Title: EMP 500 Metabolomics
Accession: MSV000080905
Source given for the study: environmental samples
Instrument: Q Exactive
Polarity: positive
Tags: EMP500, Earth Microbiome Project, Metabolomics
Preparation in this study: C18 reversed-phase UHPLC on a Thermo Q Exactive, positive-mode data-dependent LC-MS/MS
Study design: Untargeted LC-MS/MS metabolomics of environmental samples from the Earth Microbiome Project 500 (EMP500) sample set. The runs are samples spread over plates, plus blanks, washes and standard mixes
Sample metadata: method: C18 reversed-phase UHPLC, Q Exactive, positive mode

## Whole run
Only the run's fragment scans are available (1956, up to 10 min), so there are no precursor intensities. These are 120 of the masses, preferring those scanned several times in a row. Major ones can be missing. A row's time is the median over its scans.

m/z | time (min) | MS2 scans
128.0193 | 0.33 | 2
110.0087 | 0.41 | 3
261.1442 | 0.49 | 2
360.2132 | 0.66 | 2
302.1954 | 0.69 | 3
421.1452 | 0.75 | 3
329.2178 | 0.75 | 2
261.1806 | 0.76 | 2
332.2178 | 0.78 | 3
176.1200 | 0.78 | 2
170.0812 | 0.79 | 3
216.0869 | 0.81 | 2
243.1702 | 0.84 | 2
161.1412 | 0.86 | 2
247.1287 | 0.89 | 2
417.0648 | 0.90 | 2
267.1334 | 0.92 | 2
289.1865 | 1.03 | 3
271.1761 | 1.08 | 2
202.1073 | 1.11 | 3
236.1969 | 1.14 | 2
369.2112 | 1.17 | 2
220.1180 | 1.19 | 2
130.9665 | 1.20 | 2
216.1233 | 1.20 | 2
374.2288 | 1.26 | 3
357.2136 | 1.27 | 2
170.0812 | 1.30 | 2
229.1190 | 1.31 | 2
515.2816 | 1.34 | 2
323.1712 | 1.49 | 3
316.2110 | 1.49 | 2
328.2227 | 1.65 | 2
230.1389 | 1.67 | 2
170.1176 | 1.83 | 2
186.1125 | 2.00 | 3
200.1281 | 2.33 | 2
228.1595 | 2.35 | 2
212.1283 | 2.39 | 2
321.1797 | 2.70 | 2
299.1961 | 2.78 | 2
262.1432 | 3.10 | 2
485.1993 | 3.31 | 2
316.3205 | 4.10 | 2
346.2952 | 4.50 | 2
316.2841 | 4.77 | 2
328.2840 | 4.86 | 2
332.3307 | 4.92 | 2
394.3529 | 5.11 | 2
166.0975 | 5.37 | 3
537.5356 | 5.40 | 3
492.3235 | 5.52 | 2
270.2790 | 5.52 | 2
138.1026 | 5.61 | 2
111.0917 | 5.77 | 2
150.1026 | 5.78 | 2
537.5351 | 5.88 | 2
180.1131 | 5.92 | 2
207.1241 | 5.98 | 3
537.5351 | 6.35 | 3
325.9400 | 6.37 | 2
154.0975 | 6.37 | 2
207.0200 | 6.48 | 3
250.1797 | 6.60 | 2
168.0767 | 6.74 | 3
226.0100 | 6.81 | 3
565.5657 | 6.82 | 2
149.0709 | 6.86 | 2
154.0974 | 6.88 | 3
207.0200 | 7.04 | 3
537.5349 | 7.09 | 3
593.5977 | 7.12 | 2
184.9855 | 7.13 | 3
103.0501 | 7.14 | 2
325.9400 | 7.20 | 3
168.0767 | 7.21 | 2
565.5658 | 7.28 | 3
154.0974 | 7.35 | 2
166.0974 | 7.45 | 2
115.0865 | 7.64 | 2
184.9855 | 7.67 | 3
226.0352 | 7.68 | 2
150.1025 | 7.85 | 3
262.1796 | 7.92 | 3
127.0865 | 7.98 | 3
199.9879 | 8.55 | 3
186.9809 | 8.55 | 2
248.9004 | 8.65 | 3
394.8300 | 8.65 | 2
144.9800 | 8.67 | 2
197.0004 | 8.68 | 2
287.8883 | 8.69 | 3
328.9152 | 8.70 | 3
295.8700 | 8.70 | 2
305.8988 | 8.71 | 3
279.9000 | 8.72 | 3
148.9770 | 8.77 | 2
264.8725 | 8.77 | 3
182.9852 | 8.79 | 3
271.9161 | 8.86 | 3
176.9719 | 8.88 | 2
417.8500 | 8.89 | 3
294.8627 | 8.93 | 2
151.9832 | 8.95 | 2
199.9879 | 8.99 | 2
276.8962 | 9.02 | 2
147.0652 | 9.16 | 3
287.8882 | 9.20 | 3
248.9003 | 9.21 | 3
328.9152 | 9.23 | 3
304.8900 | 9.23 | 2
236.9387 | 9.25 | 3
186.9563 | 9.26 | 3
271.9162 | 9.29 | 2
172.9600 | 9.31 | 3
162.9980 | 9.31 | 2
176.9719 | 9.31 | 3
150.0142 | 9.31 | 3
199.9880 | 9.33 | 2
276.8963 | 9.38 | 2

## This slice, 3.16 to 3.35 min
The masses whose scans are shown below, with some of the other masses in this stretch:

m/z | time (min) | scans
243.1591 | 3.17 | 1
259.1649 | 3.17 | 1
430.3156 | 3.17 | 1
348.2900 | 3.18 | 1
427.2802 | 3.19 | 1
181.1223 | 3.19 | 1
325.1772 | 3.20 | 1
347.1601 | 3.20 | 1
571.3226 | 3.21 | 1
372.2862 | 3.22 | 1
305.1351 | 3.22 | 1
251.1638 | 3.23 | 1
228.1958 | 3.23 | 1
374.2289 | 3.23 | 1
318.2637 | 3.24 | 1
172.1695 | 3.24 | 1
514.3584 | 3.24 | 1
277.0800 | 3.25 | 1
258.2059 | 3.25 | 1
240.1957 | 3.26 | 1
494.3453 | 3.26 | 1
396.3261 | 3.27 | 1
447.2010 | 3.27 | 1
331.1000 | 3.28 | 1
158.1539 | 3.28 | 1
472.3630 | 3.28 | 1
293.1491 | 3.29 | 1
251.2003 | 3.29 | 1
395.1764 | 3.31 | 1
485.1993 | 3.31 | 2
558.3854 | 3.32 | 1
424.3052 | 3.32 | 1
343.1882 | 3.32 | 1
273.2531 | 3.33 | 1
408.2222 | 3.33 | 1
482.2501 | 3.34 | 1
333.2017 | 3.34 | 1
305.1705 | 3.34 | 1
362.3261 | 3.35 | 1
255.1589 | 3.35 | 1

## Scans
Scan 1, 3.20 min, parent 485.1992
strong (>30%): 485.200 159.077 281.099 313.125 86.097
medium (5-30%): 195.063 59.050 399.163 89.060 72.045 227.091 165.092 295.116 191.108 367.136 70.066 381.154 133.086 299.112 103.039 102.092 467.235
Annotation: By mass alone: 159.077 C6H11N2O3+, 133.086 C6H13O3+, 103.039 C4H7O3+, 102.092 C5H12NO+, 89.060 C4H9O2+, 86.097 C5H12N+, 72.045 C3H6NO+, 70.066 C4H8N+, 59.050 C3H7O+. Commonly read as 89.060 (polyethylene glycol unit), 86.097 (leucine or isoleucine immonium), though other structures fit. Ranked ion formulas (unconfirmed): C19H29N6O9+, score 0.10. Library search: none.

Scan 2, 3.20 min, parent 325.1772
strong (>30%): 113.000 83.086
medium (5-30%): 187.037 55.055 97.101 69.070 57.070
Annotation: Tentative composition C19H26NaO3+. This ion alone may not settle the call.
Peaks:
- 187.037 C9H8NaO3+ (loss of C10H18)
- 97.101 C7H13+
- 83.086 C6H11+
- 69.070 C5H9+
- 57.070 C4H9+
- 55.055 C4H7+

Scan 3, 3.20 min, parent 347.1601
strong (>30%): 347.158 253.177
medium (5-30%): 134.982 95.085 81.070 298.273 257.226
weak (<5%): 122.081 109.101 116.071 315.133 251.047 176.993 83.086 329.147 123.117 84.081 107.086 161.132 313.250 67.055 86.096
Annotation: By mass alone: 122.081 C4H12NO3+, 116.071 C5H10NO2+, 109.101 C8H13+, 95.085 C7H11+, 81.070 C6H9+. No confident formula. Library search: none.

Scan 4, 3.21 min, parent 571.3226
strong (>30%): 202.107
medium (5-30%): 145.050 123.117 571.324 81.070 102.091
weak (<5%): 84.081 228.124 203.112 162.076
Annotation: Ranked ion formulas (unconfirmed): C28H47N2O10+, score 0.60. Assuming C28H47N2O10+: assigned ions: 202.107 C9H16NO4+, 145.050 C6H9O4+, 123.117 C9H15+, 102.091 C5H12NO+, 84.081 C5H10N+, 81.070 C6H9+. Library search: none.

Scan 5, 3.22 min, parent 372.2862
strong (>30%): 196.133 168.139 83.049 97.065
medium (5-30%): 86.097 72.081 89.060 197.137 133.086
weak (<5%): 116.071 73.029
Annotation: By mass alone: 168.139 C10H18NO+, 133.086 C6H13O3+, 97.065 C6H9O+, 89.060 C4H9O2+, 86.097 C5H12N+, 83.049 C5H7O+, 72.081 C4H10N+. Commonly read as 86.097 (leucine or isoleucine immonium), though other structures fit. Ranked ion formulas (unconfirmed): C19H38N3O4+, score 0.29. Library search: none.

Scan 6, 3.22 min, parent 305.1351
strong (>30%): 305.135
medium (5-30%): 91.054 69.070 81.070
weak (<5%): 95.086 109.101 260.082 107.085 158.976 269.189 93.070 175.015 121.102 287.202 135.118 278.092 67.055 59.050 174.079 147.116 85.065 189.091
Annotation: Tentative composition C15H22NaO5+.
Peaks:
- 305.135 C15H22NaO5+ (precursor)
- 189.091 C12H13O2+
- 135.118 C10H15+ (loss of C5H7NaO5)
- 121.102 C9H13+ (loss of C6H9NaO5)
- 109.101 C8H13+ (loss of C7H9NaO5)
- 107.085 C8H11+ (loss of C7H11NaO5)
- 95.086 C7H11+
- 93.070 C7H9+
- 91.054 C7H7+
- 85.065 C5H9O+
- 81.070 C6H9+
- 69.070 C5H9+
- 67.055 C5H7+
- 59.050 C3H7O+

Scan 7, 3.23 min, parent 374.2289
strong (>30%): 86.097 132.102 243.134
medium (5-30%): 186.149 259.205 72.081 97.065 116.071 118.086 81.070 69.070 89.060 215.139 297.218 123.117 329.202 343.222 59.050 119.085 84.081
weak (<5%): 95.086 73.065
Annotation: Ion C17H32N3O6+, likely [M+H]+ of C17H31N3O6; structure open.
Peaks:
- 297.218 C16H29N2O3+ (loss of CH3NO3)
- 259.205 C16H25N3+•
- 243.134 C11H19N2O4+ (loss of C6H13NO2)
- 215.139 C10H19N2O3+ (loss of C7H13NO3)
- 186.149 C10H20NO2+ (loss of C7H12N2O4)
- 132.102 C6H14NO2+
- 123.117 C9H15+
- 119.085 C9H11+
- 118.086 C5H12NO2+
- 116.071 C5H10NO2+
- 97.065 C6H9O+
- 95.086 C7H11+
- 89.060 C4H9O2+
- 86.097 C5H12N+
- 84.081 C5H10N+
- 81.070 C6H9+
- 73.065 C4H9O+
- 72.081 C4H10N+
- 69.070 C5H9+
- 59.050 C3H7O+

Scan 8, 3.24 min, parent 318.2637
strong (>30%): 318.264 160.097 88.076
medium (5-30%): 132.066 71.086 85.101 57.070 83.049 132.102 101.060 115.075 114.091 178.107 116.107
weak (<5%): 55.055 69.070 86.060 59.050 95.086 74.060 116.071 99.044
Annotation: Tentative composition C17H36NO4+. This ion alone may not settle the call.
Peaks:
- 318.264 C17H36NO4+ (precursor)
- 178.107 C7H16NO4+ (loss of C10H20)
- 160.097 C7H14NO3+ (loss of C10H22O)
- 132.102 C6H14NO2+ (loss of C11H22O2)
- 132.066 C5H10NO3+ (loss of C12H26O)
- 116.107 C6H14NO+
- 116.071 C5H10NO2+
- 115.075 C6H11O2+
- 114.091 C6H12NO+
- 101.060 C5H9O2+
- 99.044 C5H7O2+
- 95.086 C7H11+
- 88.076 C4H10NO+
- 86.060 C4H8NO+
- 85.101 C6H13+
- 83.049 C5H7O+
- 74.060 C3H8NO+
- 71.086 C5H11+
- 69.070 C5H9+
- 59.050 C3H7O+
- 57.070 C4H9+
- 55.055 C4H7+

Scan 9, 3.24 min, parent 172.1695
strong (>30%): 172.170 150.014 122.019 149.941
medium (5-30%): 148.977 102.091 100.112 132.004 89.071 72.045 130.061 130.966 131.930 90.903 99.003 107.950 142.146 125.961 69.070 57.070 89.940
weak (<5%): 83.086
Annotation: Ion C10H22NO+, likely [M+H]+ of C10H21NO; structure open. Some main peaks are unassigned, so the spectrum may be mixed.

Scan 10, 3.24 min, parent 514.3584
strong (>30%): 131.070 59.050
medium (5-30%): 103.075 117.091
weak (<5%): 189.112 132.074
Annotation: Ion C24H52NO10+, likely [M+NH4]+ of C24H48O10; structure open.
Chance of each structure for C24H48O10 [M+NH4]+:
- CC(O)COC(C)COC(C)COC(C)COC(C)COC(C)COC(C)COC(C)C(=O)O (in silico) 0.16
- CC(O)COC(C)COC(C)COC(C)C(=O)OC(C)COC(C)COC(C)COC(C)CO 0.08
- CC(O)COC(C)COC(C)COC(C)COC(C)COC(C)COC(C)COCCC(=O)O 0.04
- something else 0.72
Peaks:
- 189.112 C9H17O4+
- 131.070 C6H11O3+
- 117.091 C6H13O2+
- 103.075 C5H11O2+
- 59.050 C3H7O+

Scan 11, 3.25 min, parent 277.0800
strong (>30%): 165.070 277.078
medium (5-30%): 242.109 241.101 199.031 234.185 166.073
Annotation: Tentative composition C19H14Cl+.
Peaks:
- 277.078 C19H14Cl+ (precursor)
- 242.109 C19H14+•
- 241.101 C19H13+ (loss of HCl)
- 199.031 C13H8Cl+ (loss of C6H6)
- 165.070 C13H9+ (loss of C6H5Cl)

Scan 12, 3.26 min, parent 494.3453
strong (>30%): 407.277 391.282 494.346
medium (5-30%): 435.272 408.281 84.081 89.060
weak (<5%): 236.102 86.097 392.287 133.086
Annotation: Losses from the precursor: C3H9N to 435.272. By mass alone: 89.060 C4H9O2+, 84.081 C5H10N+. No confident formula. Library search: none.

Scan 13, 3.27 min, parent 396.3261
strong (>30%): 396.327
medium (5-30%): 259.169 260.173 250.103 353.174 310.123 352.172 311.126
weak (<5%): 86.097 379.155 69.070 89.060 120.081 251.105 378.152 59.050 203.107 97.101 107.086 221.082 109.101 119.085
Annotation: By mass alone: 120.081 C8H10N+, 119.085 C9H11+, 109.101 C8H13+, 107.086 C8H11+, 97.101 C7H13+, 89.060 C4H9O2+, 86.097 C5H12N+, 69.070 C5H9+, 59.050 C3H7O+. Commonly read as 86.097 (leucine or isoleucine immonium), though other structures fit. No confident formula. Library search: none.

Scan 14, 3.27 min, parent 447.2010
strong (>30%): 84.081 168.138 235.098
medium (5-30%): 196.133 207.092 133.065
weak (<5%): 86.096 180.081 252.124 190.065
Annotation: By mass alone: 168.138 C10H18NO+, 84.081 C5H10N+. Commonly read as 84.081 (lysine or pipecolate immonium), though other structures fit. No confident formula. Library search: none.

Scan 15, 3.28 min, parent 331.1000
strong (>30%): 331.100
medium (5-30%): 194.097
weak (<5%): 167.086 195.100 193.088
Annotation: Ion C21H16ClN2+, likely [M+H]+ of C21H15ClN2; structure open. Class: Azoles.
Chance of each structure for C21H15ClN2 [M+H]+:
- 2-(2-chlorophenyl)-4,5-diphenyl-1H-imidazole, Clc1ccccc1-c1nc(-c2ccccc2)c(-c2ccccc2)[nH]1 0.43
- 2-(4-chlorophenyl)-4,5-diphenyl-1H-imidazole, Clc1ccc(-c2nc(-c3ccccc3)c(-c3ccccc3)[nH]2)cc1 0.25
- 2-(3-chlorophenyl)-4,5-diphenyl-1H-imidazole, Clc1cccc(-c2nc(-c3ccccc3)c(-c3ccccc3)[nH]2)c1 0.07
- something else 0.25
Peaks:
- 331.100 C21H16ClN2+ (precursor)
- 194.097 C14H12N+ (loss of C7H4ClN)
- 167.086 C13H11+ (loss of C8H5ClN2)

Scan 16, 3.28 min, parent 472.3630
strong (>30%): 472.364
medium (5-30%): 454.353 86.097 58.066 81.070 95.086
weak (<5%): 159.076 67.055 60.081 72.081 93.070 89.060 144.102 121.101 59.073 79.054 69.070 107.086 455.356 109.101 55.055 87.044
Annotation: Best formula C26H49NO6 as [M+H]+; not identified further.
Peaks:
- 472.364 C26H50NO6+ (precursor)
- 454.353 C26H48NO5+ (loss of H2O)
- 144.102 C7H14NO2+
- 121.101 C9H13+
- 109.101 C8H13+
- 107.086 C8H11+
- 95.086 C7H11+
- 93.070 C7H9+
- 87.044 C4H7O2+
- 86.097 C5H12N+
- 81.070 C6H9+
- 79.054 C6H7+
- 72.081 C4H10N+
- 69.070 C5H9+
- 67.055 C5H7+
- 60.081 C3H10N+
- 58.066 C3H8N+
- 55.055 C4H7+

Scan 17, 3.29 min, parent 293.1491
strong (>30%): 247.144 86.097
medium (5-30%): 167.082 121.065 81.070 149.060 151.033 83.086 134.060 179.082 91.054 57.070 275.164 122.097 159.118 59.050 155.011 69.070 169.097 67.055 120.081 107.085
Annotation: Ion C15H21N2O4+, likely [M+H]+ of C15H20N2O4; structure open.
Peaks:
- 247.144 C14H19N2O2+ (loss of CH2O2)
- 179.082 C9H11N2O2+ (loss of C6H10O2)
- 169.097 C8H13N2O2+ (loss of C7H8O2)
- 167.082 C8H11N2O2+ (loss of C7H10O2)
- 159.118 C12H15+ (loss of C3H6N2O4)
- 149.060 C9H9O2+ (loss of C6H12N2O2)
- 134.060 C8H8NO+ (loss of C7H13NO3)
- 122.097 C8H12N+ (loss of C7H9NO4)
- 121.065 C8H9O+ (loss of C7H12N2O3)
- 120.081 C8H10N+ (loss of C7H11NO4)
- 107.085 C8H11+ (loss of C7H10N2O4)
- 91.054 C7H7+
- 86.097 C5H12N+
- 83.086 C6H11+
- 81.070 C6H9+
- 69.070 C5H9+
- 67.055 C5H7+
- 59.050 C3H7O+
- 57.070 C4H9+

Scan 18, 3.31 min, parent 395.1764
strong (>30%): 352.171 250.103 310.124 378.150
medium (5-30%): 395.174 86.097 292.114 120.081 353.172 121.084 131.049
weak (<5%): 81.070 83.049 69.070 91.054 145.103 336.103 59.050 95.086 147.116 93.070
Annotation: Ion C23H24FN2O3+, likely [M+H]+ of C23H23FN2O3; structure open. Class: Pyrroles.
Peaks:
- 395.174 C23H24FN2O3+ (precursor)
- 378.150 C23H21FNO3+ (loss of NH3)
- 352.171 C22H23FNO2+ (loss of HNCO)
- 250.103 C17H13FN+ (loss of C6H11NO3)
- 120.081 C8H10N+
- 91.054 C7H7+
- 86.097 C5H12N+
- 83.049 C5H7O+
- 81.070 C6H9+
- 69.070 C5H9+

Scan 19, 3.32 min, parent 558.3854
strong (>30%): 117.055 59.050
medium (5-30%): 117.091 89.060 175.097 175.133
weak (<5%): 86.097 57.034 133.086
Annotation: Ion C26H56NO11+, likely [M+NH4]+ of C26H52O11; structure open.
Chance of each structure for C26H52O11 [M+NH4]+:
- CC(O)COC(C)COC(C)COC(C)COC(C)COC(C)COC(C)COC(C)COCC(=O)O (in silico) 0.11
- CC(CO)OCC(C)OCC(C)OCC(C)OCC(C)OCC(C)OCC(C)OCC(C)OCC(=O)O (in silico) 0.03
- something else 0.86
Peaks:
- 175.133 C9H19O3+
- 175.097 C8H15O4+
- 117.091 C6H13O2+
- 117.055 C5H9O3+
- 89.060 C4H9O2+
- 59.050 C3H7O+
- 57.034 C3H5O+

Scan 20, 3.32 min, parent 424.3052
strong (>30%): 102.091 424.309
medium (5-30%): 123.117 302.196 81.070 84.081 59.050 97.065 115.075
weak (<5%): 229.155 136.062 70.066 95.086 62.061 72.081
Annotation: Ion C24H42NO5+, likely [M+H]+ of C24H41NO5; structure open.
Peaks:
- 424.309 C24H42NO5+ (precursor)
- 302.196 C15H28NO5+ (loss of C9H14)
- 123.117 C9H15+
- 115.075 C6H11O2+
- 102.091 C5H12NO+
- 97.065 C6H9O+
- 84.081 C5H10N+
- 81.070 C6H9+
- 59.050 C3H7O+

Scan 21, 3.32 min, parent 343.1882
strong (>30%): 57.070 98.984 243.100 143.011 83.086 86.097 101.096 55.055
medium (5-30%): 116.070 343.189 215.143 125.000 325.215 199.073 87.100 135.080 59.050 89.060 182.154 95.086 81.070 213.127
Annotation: By mass alone: 116.070 C5H10NO2+, 101.096 C6H13O+, 95.086 C7H11+, 89.060 C4H9O2+, 86.097 C5H12N+, 83.086 C6H11+, 81.070 C6H9+, 59.050 C3H7O+, 57.070 C4H9+, 55.055 C4H7+. Commonly read as 86.097 (leucine or isoleucine immonium), though other structures fit. No confident formula. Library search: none.

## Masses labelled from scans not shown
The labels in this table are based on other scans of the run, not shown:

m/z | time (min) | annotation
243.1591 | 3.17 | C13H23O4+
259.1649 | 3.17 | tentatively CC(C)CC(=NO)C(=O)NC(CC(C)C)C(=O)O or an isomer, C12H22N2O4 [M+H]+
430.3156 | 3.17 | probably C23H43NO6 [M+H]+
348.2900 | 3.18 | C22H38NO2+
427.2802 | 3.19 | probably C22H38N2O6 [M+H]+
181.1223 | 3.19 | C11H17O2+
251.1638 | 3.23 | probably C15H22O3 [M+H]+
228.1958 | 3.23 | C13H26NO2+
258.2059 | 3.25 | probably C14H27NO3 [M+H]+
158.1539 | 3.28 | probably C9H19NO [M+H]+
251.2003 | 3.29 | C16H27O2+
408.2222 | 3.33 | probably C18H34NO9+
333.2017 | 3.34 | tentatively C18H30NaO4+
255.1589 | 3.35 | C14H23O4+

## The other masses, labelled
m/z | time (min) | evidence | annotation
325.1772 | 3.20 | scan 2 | tentatively C19H26NaO3+
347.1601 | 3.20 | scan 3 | no label
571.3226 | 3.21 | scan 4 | no label
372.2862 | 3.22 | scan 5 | no label
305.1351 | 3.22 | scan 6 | tentatively C15H22NaO5+
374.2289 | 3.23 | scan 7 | probably C17H31N3O6 [M+H]+
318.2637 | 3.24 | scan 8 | tentatively C17H36NO4+
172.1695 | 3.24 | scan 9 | probably C10H21NO [M+H]+ (the spectrum may be mixed)
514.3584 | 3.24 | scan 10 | probably C24H48O10 [M+NH4]+
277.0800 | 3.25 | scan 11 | tentatively C19H14Cl+
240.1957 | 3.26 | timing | probably [M+H-H2O]+ of the molecule that gives 258.2059 (C14H27NO3)
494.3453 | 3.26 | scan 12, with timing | probably [M+Na]+ of the molecule that gives 472.3630 (C26H49NO6)
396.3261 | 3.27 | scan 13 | no label
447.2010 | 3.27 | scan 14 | no label
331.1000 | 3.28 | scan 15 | probably C21H15ClN2 [M+H]+
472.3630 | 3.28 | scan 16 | probably C26H49NO6 [M+H]+
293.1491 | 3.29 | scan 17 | probably C15H20N2O4 [M+H]+
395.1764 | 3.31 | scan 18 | probably C23H23FN2O3 [M+H]+
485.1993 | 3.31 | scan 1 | no label
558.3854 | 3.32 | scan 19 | probably C26H52O11 [M+NH4]+
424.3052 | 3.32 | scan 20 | probably C24H41NO5 [M+H]+
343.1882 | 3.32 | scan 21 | no label
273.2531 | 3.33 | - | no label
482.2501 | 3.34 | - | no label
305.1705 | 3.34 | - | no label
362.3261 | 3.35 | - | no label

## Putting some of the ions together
- At 3.25 min, 2 masses probably come from one molecule, C14H27NO3: 258.2059 [M+H]+ and 240.1957 [M+H-H2O]+.
- At 3.28 min, 2 masses probably come from one molecule, C26H49NO6: 472.3630 [M+H]+ and 494.3453 [M+Na]+.